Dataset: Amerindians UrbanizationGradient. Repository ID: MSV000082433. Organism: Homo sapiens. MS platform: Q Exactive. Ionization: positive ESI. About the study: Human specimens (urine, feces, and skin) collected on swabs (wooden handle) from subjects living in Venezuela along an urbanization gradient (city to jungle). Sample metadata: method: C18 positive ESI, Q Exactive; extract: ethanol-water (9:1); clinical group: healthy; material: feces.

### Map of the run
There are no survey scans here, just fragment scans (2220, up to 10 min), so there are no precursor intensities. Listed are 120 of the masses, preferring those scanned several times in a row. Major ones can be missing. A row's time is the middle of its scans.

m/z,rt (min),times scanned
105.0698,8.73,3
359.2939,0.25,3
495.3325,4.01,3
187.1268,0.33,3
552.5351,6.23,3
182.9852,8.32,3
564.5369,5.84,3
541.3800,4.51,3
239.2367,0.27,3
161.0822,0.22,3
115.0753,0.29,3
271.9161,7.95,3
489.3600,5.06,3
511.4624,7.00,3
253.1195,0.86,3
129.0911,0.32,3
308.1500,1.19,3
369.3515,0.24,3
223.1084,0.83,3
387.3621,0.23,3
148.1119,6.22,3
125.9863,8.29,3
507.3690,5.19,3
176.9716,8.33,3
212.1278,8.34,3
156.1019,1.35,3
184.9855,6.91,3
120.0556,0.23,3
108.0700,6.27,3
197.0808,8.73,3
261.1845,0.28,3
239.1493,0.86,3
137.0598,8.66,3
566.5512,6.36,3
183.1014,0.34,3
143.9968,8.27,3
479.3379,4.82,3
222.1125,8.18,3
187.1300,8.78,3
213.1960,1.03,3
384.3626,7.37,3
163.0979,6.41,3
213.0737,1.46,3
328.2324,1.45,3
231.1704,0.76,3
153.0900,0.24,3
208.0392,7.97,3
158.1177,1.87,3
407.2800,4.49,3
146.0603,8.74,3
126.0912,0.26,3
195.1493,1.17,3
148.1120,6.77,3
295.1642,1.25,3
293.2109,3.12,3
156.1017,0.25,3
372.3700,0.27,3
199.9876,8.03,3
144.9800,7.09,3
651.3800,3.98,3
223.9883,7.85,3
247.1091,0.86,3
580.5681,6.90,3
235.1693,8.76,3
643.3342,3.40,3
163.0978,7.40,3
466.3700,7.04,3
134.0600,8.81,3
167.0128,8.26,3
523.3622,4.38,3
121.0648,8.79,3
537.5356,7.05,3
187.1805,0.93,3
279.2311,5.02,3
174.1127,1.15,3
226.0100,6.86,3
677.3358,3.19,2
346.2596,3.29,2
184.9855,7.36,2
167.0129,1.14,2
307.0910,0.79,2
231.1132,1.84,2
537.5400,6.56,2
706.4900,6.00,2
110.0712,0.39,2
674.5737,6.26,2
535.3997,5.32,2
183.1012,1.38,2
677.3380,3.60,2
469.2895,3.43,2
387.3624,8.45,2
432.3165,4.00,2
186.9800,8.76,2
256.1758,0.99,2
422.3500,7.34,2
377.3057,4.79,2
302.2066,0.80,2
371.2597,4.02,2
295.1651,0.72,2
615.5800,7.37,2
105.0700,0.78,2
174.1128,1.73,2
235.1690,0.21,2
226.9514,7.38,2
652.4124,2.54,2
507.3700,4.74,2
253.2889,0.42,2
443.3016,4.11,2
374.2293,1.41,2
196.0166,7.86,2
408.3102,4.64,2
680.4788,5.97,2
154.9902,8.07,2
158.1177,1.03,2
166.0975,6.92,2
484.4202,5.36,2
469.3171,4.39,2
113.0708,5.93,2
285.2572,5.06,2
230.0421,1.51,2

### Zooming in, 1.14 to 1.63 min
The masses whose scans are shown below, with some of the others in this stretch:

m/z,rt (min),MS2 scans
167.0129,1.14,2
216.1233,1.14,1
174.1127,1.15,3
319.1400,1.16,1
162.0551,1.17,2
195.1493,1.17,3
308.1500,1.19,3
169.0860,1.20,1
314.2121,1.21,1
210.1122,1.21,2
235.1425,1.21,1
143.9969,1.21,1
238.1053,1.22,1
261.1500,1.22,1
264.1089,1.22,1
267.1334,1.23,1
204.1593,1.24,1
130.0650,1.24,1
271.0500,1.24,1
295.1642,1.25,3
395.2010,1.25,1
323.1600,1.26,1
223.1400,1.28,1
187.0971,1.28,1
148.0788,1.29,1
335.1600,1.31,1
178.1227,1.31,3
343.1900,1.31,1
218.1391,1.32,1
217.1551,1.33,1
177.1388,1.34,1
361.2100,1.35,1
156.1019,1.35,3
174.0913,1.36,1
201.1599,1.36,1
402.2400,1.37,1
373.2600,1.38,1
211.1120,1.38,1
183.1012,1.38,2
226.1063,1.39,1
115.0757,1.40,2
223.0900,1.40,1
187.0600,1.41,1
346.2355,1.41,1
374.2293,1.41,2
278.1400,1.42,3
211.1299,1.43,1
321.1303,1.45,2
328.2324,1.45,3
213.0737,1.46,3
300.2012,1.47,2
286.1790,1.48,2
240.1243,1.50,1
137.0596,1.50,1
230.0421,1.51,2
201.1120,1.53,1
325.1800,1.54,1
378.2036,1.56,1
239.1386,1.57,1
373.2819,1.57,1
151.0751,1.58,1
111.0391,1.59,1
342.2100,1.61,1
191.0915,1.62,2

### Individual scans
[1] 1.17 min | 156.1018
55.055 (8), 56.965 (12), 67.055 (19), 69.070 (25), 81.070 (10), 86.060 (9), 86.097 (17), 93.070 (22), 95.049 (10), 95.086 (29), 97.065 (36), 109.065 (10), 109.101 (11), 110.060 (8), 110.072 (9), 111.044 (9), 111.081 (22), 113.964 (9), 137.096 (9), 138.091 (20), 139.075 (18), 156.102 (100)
Composition C8H14NO2+; not identified further. Confidence 0.99.
Annotated peaks: 156.102 C8H14NO2+ precursor; 139.075 C8H11O2+ (loss of NH3); 138.091 C8H12NO+ (loss of H2O); 111.081 C7H11O+ (loss of CH3NO); 111.044 C6H7O2+ (loss of C2H7N); 110.060 C6H8NO+ (loss of C2H6O); 109.065 C7H9O+ (loss of CH5NO); 97.065 C6H9O+ (loss of C2H5NO); 95.086 C7H11+ (loss of CH3NO2); 95.049 C6H7O+ (loss of C2H7NO); 93.070 C7H9+ (loss of CH5NO2); 86.097 C5H12N+ (loss of C3H2O2); 86.060 C4H8NO+ (loss of C4H6O); 81.070 C6H9+ (loss of C2H5NO2); 69.070 C5H9+ (loss of C3H5NO2); 67.055 C5H7+ (loss of C3H7NO2); 55.055 C4H7+

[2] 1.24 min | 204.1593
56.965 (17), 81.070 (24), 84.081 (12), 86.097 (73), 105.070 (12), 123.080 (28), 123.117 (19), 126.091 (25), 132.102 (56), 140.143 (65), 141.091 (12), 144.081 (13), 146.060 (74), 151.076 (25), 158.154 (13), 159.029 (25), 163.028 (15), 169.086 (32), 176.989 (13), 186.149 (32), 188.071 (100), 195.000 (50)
Ion C10H22NO3+, likely [M+H]+ of C10H21NO3; structure open. Confidence 0.93. Likely class: Carboxylic acids and derivatives.
Annotated peaks: 186.149 C10H20NO2+ (loss of H2O); 158.154 C9H20NO+ (loss of CH2O2); 141.091 C8H13O2+; 140.143 C9H18N+ (loss of CH2O2 + H2O); 132.102 C6H14NO2+ (loss of C4H8O); 126.091 C7H12NO+; 123.117 C9H15+; 123.080 C8H11O+; 105.070 C8H9+; 86.097 C5H12N+; 84.081 C5H10N+; 81.070 C6H9+

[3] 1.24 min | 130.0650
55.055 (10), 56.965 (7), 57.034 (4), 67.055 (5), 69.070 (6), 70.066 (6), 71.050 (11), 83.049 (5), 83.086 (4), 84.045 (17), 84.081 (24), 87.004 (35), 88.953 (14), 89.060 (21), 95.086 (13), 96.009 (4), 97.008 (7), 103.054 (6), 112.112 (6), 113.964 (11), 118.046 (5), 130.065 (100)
Tentative composition C9H8N+. Much of the strong signal is not assigned to this ion.

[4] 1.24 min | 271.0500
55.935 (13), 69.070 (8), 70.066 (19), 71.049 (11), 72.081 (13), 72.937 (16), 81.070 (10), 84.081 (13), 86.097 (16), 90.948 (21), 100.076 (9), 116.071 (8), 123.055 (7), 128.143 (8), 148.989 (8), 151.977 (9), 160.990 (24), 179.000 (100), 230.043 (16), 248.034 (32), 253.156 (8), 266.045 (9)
Reads as iron adduct ion (FeC10H17NO4+). Confidence 0.68.

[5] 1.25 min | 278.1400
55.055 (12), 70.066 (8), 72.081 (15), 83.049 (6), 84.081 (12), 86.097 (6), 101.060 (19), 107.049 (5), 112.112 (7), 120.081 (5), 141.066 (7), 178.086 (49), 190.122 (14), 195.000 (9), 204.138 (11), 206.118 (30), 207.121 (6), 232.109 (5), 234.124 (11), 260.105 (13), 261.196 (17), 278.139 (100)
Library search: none. Ranked ion formulas (unconfirmed): C15H20NO4+, score 0.26. Fragments with one fitting formula: 120.081 C8H10N+, 112.112 C7H14N+, 86.097 C5H12N+, 84.081 C5H10N+, 72.081 C4H10N+, 70.066 C4H8N+, 55.055 C4H7+. Possible markers: 84.081 (lysine or pipecolate immonium), 70.066 (proline immonium).

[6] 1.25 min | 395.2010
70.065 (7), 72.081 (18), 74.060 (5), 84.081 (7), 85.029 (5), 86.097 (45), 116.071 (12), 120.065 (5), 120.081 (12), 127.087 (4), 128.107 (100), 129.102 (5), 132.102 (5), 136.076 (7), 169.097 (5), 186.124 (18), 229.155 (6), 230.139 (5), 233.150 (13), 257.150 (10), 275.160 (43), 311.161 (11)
Tentative composition C16H31N2O9+. Confidence 0.64.
Annotated peaks: 311.161 C15H23N2O5+; 275.160 C12H23N2O5+; 257.150 C12H21N2O4+; 233.150 C10H21N2O4+; 230.139 C11H20NO4+; 229.155 C11H21N2O3+; 169.097 C8H13N2O2+; 136.076 C8H10NO+; 132.102 C6H14NO2+; 129.102 C6H13N2O+; 128.107 C7H14NO+; 127.087 C6H11N2O+; 120.081 C8H10N+; 120.065 C4H10NO3+; 116.071 C5H10NO2+; 86.097 C5H12N+; 85.029 C4H5O2+; 84.081 C5H10N+; 74.060 C3H8NO+; 72.081 C4H10N+; 70.065 C4H8N+

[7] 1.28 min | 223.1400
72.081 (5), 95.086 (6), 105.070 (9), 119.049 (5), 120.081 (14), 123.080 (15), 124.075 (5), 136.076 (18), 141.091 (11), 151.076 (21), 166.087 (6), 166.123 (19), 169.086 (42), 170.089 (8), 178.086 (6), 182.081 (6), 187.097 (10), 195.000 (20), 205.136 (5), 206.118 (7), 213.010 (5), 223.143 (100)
Tentative composition C10H20N2NaO2+. Another ion of the same compound would help confirm this. Confidence 0.55.
Annotated peaks: 223.143 C10H20N2NaO2+ precursor; 166.123 C10H16NO+; 141.091 C8H13O2+ (loss of C2H7N2Na); 136.076 C8H10NO+; 124.075 C7H10NO+; 123.080 C8H11O+; 120.081 C8H10N+; 119.049 C8H7O+; 105.070 C8H9+; 95.086 C7H11+; 72.081 C4H10N+

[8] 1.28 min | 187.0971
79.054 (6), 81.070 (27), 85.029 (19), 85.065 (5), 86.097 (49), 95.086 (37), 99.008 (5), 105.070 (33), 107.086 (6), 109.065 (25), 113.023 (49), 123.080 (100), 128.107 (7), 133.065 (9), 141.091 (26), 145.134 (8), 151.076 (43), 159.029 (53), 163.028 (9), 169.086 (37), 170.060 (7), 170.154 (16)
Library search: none. Formula: undetermined. Mass differences fit H2O to 169.086, 2 H2O to 151.076, CH2O2 to 141.091, CH2O2 + H2O to 123.080. Fragments with one fitting formula: 113.023 C5H5O3+, 107.086 C8H11+, 99.008 C4H3O3+, 95.086 C7H11+, 85.029 C4H5O2+, 81.070 C6H9+, 79.054 C6H7+.

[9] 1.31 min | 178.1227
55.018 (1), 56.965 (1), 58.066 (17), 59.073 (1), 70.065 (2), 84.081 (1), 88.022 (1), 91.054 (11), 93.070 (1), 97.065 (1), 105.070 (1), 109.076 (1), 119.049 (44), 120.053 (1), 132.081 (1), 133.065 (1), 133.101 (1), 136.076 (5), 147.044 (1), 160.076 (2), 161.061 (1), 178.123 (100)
Composition C11H16NO+; not identified further. Confidence 1.00.
Structure candidates for C11H16NO [M]+, most likely first: (2-formylphenyl)methyl-trimethylazanium, C[N+](C)(C)Cc1ccccc1C=O: 16%; trimethyl(phenacyl)azanium, C[N+](C)(C)CC(=O)c1ccccc1: 9%; (3-formylphenyl)methyl-trimethylazanium, C[N+](C)(C)Cc1cccc(C=O)c1: 6%; something else: 69%
Annotated peaks: 178.123 C11H16NO+ precursor; 136.076 C8H10NO+ (loss of C3H6); 119.049 C8H7O+ (loss of C3H9N); 91.054 C7H7+ (loss of C4H9NO); 58.066 C3H8N+

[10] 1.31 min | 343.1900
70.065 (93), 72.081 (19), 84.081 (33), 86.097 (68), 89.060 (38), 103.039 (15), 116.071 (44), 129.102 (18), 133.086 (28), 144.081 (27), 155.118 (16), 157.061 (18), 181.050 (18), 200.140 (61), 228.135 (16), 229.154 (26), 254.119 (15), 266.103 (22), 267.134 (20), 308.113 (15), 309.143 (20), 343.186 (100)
Tentative composition C17H23N6O2+. This spectrum alone may not be enough to confirm it. Confidence 0.60.
Structure candidates for C17H22N6O2 [M+H]+, most likely first: NC(N)=NCCCC1NC(=O)C(Cc2c[nH]c3ccccc23)NC1=O: 27%; something else: 73%
Annotated peaks: 343.186 C17H23N6O2+ precursor; 267.134 C14H15N6+ (loss of C3H8O2); 266.103 C14H12N5O+; 200.140 C9H18N3O2+; 155.118 C8H15N2O+; 144.081 C10H10N+; 129.102 C6H13N2O+; 116.071 C5H10NO2+; 86.097 C5H12N+; 84.081 C5H10N+; 72.081 C4H10N+; 70.065 C4H8N+

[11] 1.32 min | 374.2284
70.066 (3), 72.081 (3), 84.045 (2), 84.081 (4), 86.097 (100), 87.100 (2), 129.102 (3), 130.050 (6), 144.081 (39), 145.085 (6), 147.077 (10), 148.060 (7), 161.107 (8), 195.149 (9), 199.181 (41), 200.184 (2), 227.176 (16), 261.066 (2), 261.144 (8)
[M+H]+ of C17H31N3O6; a weak lead is Ile-Ile-Glu, CCC(C)C(N)C(=O)NC(C(=O)NC(CCC(=O)O)C(=O)O)C(C)CC or something close to it. Confidence 0.51.
Structure candidates for C17H31N3O6 [M+H]+, most likely first: Ile-Ile-Glu, CCC(C)C(N)C(=O)NC(C(=O)NC(CCC(=O)O)C(=O)O)C(C)CC: 16%; Leu-Leu-Glu, CC(C)CC(N)C(=O)NC(CC(C)C)C(=O)NC(CCC(=O)O)C(=O)O: 10%; Ile-Leu-Glu, CCC(C)C(N)C(=O)NC(CC(C)C)C(=O)NC(CCC(=O)O)C(=O)O: 7%; Leu-Ile-Glu, CCC(C)C(NC(=O)C(N)CC(C)C)C(=O)NC(CCC(=O)O)C(=O)O: 5%; something else: 62%
Annotated peaks: 261.144 C11H21N2O5+; 227.176 C12H23N2O2+; 199.181 C11H23N2O+; 195.149 C11H19N2O+; 161.107 C10H13N2+; 148.060 C5H10NO4+; 147.077 C5H11N2O3+; 144.081 C10H10N+; 130.050 C5H8NO3+; 86.097 C5H12N+; 84.081 C5H10N+

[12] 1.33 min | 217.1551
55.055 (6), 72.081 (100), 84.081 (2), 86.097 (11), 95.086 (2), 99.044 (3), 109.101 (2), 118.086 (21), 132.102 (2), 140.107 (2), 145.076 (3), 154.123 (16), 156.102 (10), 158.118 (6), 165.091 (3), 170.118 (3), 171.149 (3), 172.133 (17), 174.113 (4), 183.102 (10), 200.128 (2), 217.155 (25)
Ion C10H21N2O3+, likely [M+H]+ of C10H20N2O3; structure open. Confidence 0.80. Likely class: Carboxylic acids and derivatives. A better scan would help confirm this.
Annotated peaks: 217.155 C10H21N2O3+ precursor; 174.113 C8H16NO3+ (loss of C2H5N); 172.133 C9H18NO2+ (loss of CH3NO); 158.118 C8H16NO2+ (loss of C2H5NO); 156.102 C8H14NO2+ (loss of C2H7NO); 154.123 C9H16NO+ (loss of CH5NO2); 118.086 C5H12NO2+ (loss of C5H9NO); 86.097 C5H12N+; 72.081 C4H10N+; 55.055 C4H7+

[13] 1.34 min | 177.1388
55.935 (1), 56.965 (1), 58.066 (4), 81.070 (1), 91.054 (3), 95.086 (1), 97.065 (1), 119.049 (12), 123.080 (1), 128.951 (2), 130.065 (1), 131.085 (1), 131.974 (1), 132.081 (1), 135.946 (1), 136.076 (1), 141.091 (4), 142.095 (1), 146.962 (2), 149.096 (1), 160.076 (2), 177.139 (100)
Tentative composition C11H17N2+. Another ion of the same compound would help confirm this.

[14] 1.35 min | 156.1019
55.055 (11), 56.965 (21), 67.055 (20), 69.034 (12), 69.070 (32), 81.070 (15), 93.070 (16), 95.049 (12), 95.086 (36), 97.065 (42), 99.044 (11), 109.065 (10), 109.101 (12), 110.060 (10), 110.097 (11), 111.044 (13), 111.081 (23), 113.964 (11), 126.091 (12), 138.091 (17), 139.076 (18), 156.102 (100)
Composition C8H14NO2+; not identified further. Confidence 0.99.
Annotated peaks: 156.102 C8H14NO2+ precursor; 139.076 C8H11O2+ (loss of NH3); 138.091 C8H12NO+ (loss of H2O); 126.091 C7H12NO+ (loss of CH2O); 111.081 C7H11O+ (loss of CH3NO); 111.044 C6H7O2+ (loss of C2H7N); 110.097 C7H12N+ (loss of CH2O2); 110.060 C6H8NO+ (loss of C2H6O); 109.065 C7H9O+ (loss of CH5NO); 99.044 C5H7O2+ (loss of C3H7N); 97.065 C6H9O+ (loss of C2H5NO); 95.086 C7H11+ (loss of CH3NO2); 95.049 C6H7O+ (loss of C2H7NO); 93.070 C7H9+ (loss of CH5NO2); 81.070 C6H9+ (loss of C2H5NO2); 69.070 C5H9+ (loss of C3H5NO2); 69.034 C4H5O+ (loss of C4H9NO); 67.055 C5H7+ (loss of C3H7NO2); 55.055 C4H7+

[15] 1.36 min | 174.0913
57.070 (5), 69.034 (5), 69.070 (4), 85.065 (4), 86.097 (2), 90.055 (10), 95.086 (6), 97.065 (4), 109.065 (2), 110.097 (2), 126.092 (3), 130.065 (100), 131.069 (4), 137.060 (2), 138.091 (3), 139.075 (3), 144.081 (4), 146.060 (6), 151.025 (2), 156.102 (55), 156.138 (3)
Ion C11H12NO+, likely [M+H]+ of C11H11NO; structure open. Confidence 0.82.
Structure candidates for C11H11NO [M+H]+, most likely first: 3-(1H-indol-3-yl)propanal, O=CCCc1c[nH]c2ccccc12: 35%; something else: 65%
Annotated peaks: 146.060 C9H8NO+ (loss of C2H4); 130.065 C9H8N+ (loss of C2H4O); 97.065 C6H9O+ (loss of C5H3N); 69.070 C5H9+; 69.034 C4H5O+

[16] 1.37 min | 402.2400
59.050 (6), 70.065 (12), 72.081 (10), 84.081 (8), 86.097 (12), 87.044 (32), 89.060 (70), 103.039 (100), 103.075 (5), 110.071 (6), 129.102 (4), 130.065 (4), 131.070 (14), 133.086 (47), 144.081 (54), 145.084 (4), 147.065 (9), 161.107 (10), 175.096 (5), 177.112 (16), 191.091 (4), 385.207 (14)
Tentative composition C22H32N3O4+. Another ion of the same compound would help confirm this. Confidence 0.64.
Annotated peaks: 175.096 C8H15O4+; 161.107 C10H13N2+; 147.065 C6H11O4+; 144.081 C10H10N+; 131.070 C6H11O3+; 130.065 C9H8N+; 129.102 C6H13N2O+; 110.071 C5H8N3+; 103.075 C5H11O2+; 103.039 C4H7O3+; 87.044 C4H7O2+; 86.097 C5H12N+; 84.081 C5H10N+; 72.081 C4H10N+; 70.065 C4H8N+; 59.050 C3H7O+

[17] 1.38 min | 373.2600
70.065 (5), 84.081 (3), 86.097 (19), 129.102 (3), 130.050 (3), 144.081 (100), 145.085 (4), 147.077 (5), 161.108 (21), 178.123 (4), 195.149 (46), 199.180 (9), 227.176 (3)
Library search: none. Ranked ion formulas (unconfirmed): C21H33N4O2+, score 0.22. Fragments with one fitting formula: 161.108 C10H13N2+, 144.081 C10H10N+, 86.097 C5H12N+. Possible markers: 86.097 (leucine or isoleucine immonium).

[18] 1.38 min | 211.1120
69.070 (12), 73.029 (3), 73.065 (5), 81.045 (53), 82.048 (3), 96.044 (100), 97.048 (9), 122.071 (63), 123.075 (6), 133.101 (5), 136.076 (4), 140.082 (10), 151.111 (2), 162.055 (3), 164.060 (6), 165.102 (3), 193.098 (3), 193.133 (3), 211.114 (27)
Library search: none. Formula: undetermined. Fragments with one fitting formula: 133.101 C10H13+.

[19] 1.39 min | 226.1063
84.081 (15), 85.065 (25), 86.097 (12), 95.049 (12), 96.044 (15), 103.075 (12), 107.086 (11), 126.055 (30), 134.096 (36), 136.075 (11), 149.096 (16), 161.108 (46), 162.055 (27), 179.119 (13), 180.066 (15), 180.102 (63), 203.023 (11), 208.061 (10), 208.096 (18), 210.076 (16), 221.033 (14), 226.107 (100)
Tentative composition C11H16NO4+. Confidence 0.55.
Annotated peaks: 226.107 C11H16NO4+ precursor; 210.076 C10H12NO4+ (loss of CH4); 208.096 C11H14NO3+ (loss of H2O); 180.102 C10H14NO2+ (loss of CH2O2); 180.066 C9H10NO3+ (loss of C2H6O); 162.055 C9H8NO2+; 149.096 C10H13O+ (loss of CH3NO3); 136.075 C8H10NO+ (loss of C3H6O3); 134.096 C9H12N+ (loss of C2H4O4); 126.055 C6H8NO2+; 107.086 C8H11+; 103.075 C5H11O2+; 96.044 C5H6NO+; 95.049 C6H7O+; 86.097 C5H12N+; 85.065 C5H9O+; 84.081 C5H10N+

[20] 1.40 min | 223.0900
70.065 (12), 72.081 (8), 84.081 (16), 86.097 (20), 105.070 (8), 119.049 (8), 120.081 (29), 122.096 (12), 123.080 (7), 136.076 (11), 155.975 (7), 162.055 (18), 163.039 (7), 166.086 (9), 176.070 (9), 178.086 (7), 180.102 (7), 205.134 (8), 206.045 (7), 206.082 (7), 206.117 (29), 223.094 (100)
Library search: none. Formula: undetermined. Fragments with one fitting formula: 122.096 C8H12N+, 120.081 C8H10N+, 105.070 C8H9+, 84.081 C5H10N+, 72.081 C4H10N+, 70.065 C4H8N+. Possible markers: 120.081 (phenylalanine immonium), 84.081 (lysine or pipecolate immonium), 70.065 (proline immonium).

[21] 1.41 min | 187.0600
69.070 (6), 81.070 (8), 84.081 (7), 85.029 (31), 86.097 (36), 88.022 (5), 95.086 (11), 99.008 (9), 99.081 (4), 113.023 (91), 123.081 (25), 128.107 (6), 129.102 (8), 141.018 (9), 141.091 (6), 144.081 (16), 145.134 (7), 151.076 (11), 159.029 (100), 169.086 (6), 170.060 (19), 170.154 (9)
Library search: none. Formula: undetermined. Mass differences fit C2H4 to 159.029. Fragments with one fitting formula: 113.023 C5H5O3+, 99.008 C4H3O3+, 85.029 C4H5O2+, 81.070 C6H9+, 69.070 C5H9+.

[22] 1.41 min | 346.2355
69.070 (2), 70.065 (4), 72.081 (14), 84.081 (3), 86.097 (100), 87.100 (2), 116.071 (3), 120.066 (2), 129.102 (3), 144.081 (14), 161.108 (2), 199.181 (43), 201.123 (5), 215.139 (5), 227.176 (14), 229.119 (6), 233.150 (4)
[M+H]+ of C16H31N3O5; a weak lead is Leu-Leu-Thr, CC(C)CC(N)C(=O)NC(CC(C)C)C(=O)NC(C(=O)O)C(C)O or something close to it. Confidence 0.50.
Annotated peaks: 233.150 C10H21N2O4+; 229.119 C10H17N2O4+; 227.176 C12H23N2O2+; 215.139 C10H19N2O3+; 201.123 C9H17N2O3+; 199.181 C11H23N2O+; 144.081 C10H10N+; 86.097 C5H12N+; 72.081 C4H10N+; 70.065 C4H8N+

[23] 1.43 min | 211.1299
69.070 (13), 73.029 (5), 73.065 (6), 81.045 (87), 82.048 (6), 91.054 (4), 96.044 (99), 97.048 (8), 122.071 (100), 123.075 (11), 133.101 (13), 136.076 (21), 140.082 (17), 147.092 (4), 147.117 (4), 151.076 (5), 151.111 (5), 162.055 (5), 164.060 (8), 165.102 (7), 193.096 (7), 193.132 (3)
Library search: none. Formula: undetermined. Fragments with one fitting formula: 73.065 C4H9O+, 73.029 C3H5O2+, 69.070 C5H9+.

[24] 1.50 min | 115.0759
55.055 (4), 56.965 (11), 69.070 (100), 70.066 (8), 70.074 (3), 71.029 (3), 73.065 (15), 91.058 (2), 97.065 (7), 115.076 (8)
Ion C6H11O2+, likely [M+H]+ of C6H10O2; structure open. Confidence 0.98.
Structure candidates for C6H10O2 [M+H]+, most likely first: Caprolactone, O=C1CCCCCO1: 27%; 5-Hexanolide, CC1CCCC(=O)O1: 5%; Gamma-Caprolactone, CCC1CCC(=O)O1: 4%; something else: 64%
Annotated peaks: 115.076 C6H11O2+ precursor; 97.065 C6H9O+ (loss of H2O); 73.065 C4H9O+ (loss of C2H2O); 69.070 C5H9+ (loss of CH2O2)

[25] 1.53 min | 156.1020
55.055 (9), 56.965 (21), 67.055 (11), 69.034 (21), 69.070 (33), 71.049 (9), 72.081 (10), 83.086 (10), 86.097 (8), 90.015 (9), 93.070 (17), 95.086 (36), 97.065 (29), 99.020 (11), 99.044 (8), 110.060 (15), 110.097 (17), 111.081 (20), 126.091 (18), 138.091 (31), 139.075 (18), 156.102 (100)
Composition C8H14NO2+; not identified further. Confidence 0.99.
Annotated peaks: 156.102 C8H14NO2+ precursor; 139.075 C8H11O2+ (loss of NH3); 138.091 C8H12NO+ (loss of H2O); 126.091 C7H12NO+ (loss of CH2O); 111.081 C7H11O+ (loss of CH3NO); 110.097 C7H12N+ (loss of CH2O2); 110.060 C6H8NO+ (loss of C2H6O); 99.044 C5H7O2+ (loss of C3H7N); 97.065 C6H9O+ (loss of C2H5NO); 95.086 C7H11+ (loss of CH3NO2); 93.070 C7H9+ (loss of CH5NO2); 86.097 C5H12N+ (loss of C3H2O2); 83.086 C6H11+ (loss of C2H3NO2); 72.081 C4H10N+ (loss of C4H4O2); 71.049 C4H7O+ (loss of C4H7NO); 69.070 C5H9+ (loss of C3H5NO2); 69.034 C4H5O+ (loss of C4H9NO); 67.055 C5H7+ (loss of C3H7NO2); 55.055 C4H7+

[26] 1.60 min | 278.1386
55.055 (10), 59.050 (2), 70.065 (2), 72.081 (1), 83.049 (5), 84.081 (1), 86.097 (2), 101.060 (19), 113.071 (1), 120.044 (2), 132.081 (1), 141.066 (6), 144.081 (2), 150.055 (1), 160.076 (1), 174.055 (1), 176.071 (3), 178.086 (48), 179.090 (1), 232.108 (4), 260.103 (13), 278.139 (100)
Tentative composition C15H20NO4+. Another ion of the same compound would help confirm this. Confidence 0.54.
Annotated peaks: 278.139 C15H20NO4+ precursor; 260.103 C15H16O4+•; 178.086 C10H12NO2+; 176.071 C10H10NO2+; 144.081 C10H10N+; 120.044 C7H6NO+; 101.060 C5H9O2+; 83.049 C5H7O+; 70.065 C4H8N+; 55.055 C4H7+

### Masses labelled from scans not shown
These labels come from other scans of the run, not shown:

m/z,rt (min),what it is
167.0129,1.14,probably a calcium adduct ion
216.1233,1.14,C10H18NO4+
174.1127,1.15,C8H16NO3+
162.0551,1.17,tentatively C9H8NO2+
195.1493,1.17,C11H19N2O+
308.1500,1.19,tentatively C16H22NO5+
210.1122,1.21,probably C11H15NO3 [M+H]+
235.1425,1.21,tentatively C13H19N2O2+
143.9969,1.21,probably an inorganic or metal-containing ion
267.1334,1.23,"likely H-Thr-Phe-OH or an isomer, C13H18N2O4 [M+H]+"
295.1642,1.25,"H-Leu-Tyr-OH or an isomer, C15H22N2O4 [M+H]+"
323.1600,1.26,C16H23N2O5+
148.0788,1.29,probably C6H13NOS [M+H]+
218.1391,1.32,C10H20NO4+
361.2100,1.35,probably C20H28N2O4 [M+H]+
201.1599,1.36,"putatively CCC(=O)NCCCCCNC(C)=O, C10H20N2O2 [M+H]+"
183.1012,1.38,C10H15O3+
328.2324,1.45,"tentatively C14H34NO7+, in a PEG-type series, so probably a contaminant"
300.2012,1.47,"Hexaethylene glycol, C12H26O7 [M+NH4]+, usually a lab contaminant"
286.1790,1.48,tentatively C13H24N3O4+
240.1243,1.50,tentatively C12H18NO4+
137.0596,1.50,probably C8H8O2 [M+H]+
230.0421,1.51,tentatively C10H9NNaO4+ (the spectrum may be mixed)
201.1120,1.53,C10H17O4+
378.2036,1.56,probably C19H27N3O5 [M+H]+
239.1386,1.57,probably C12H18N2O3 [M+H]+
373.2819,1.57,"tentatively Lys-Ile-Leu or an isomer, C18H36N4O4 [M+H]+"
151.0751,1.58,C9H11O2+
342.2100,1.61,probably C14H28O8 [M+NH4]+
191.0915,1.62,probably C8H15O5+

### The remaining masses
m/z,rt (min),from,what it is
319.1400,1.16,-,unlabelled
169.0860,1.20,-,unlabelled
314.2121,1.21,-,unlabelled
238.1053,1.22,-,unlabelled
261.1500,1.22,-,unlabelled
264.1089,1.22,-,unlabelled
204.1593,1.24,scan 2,probably C10H21NO3 [M+H]+
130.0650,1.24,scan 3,tentatively C9H8N+ (the spectrum may be mixed)
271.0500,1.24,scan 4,probably an iron adduct ion
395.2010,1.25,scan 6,tentatively C16H31N2O9+
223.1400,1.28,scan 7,tentatively C10H20N2NaO2+
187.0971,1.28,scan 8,unlabelled
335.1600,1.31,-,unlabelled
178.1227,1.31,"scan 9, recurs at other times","C11H16NO+ (perhaps background, or a peak's tail)"
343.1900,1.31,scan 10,tentatively C17H23N6O2+
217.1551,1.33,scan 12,probably C10H20N2O3 [M+H]+
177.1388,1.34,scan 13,tentatively C11H17N2+
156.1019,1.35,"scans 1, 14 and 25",C8H14NO2+
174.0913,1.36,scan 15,probably C11H11NO [M+H]+
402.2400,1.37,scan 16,tentatively C22H32N3O4+
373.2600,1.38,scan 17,unlabelled
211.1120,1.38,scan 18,unlabelled
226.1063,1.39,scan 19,tentatively C11H16NO4+
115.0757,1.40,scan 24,probably C6H10O2 [M+H]+
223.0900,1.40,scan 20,unlabelled
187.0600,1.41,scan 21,unlabelled
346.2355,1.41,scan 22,"tentatively Leu-Leu-Thr or an isomer, C16H31N3O5 [M+H]+"
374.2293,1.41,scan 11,"tentatively Ile-Ile-Glu or an isomer, C17H31N3O6 [M+H]+"
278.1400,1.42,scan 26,tentatively C15H20NO4+
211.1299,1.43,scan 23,unlabelled
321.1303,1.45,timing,"probably [M+K]+ of the molecule that gives 300.2012 (Hexaethylene glycol), usually a lab contaminant"
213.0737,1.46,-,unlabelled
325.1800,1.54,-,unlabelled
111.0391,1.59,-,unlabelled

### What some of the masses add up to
- At 1.47 min, 2 masses probably come from one molecule, Hexaethylene glycol (C12H26O7), usually a lab contaminant: 300.2012 [M+NH4]+ and 321.1303 [M+K]+.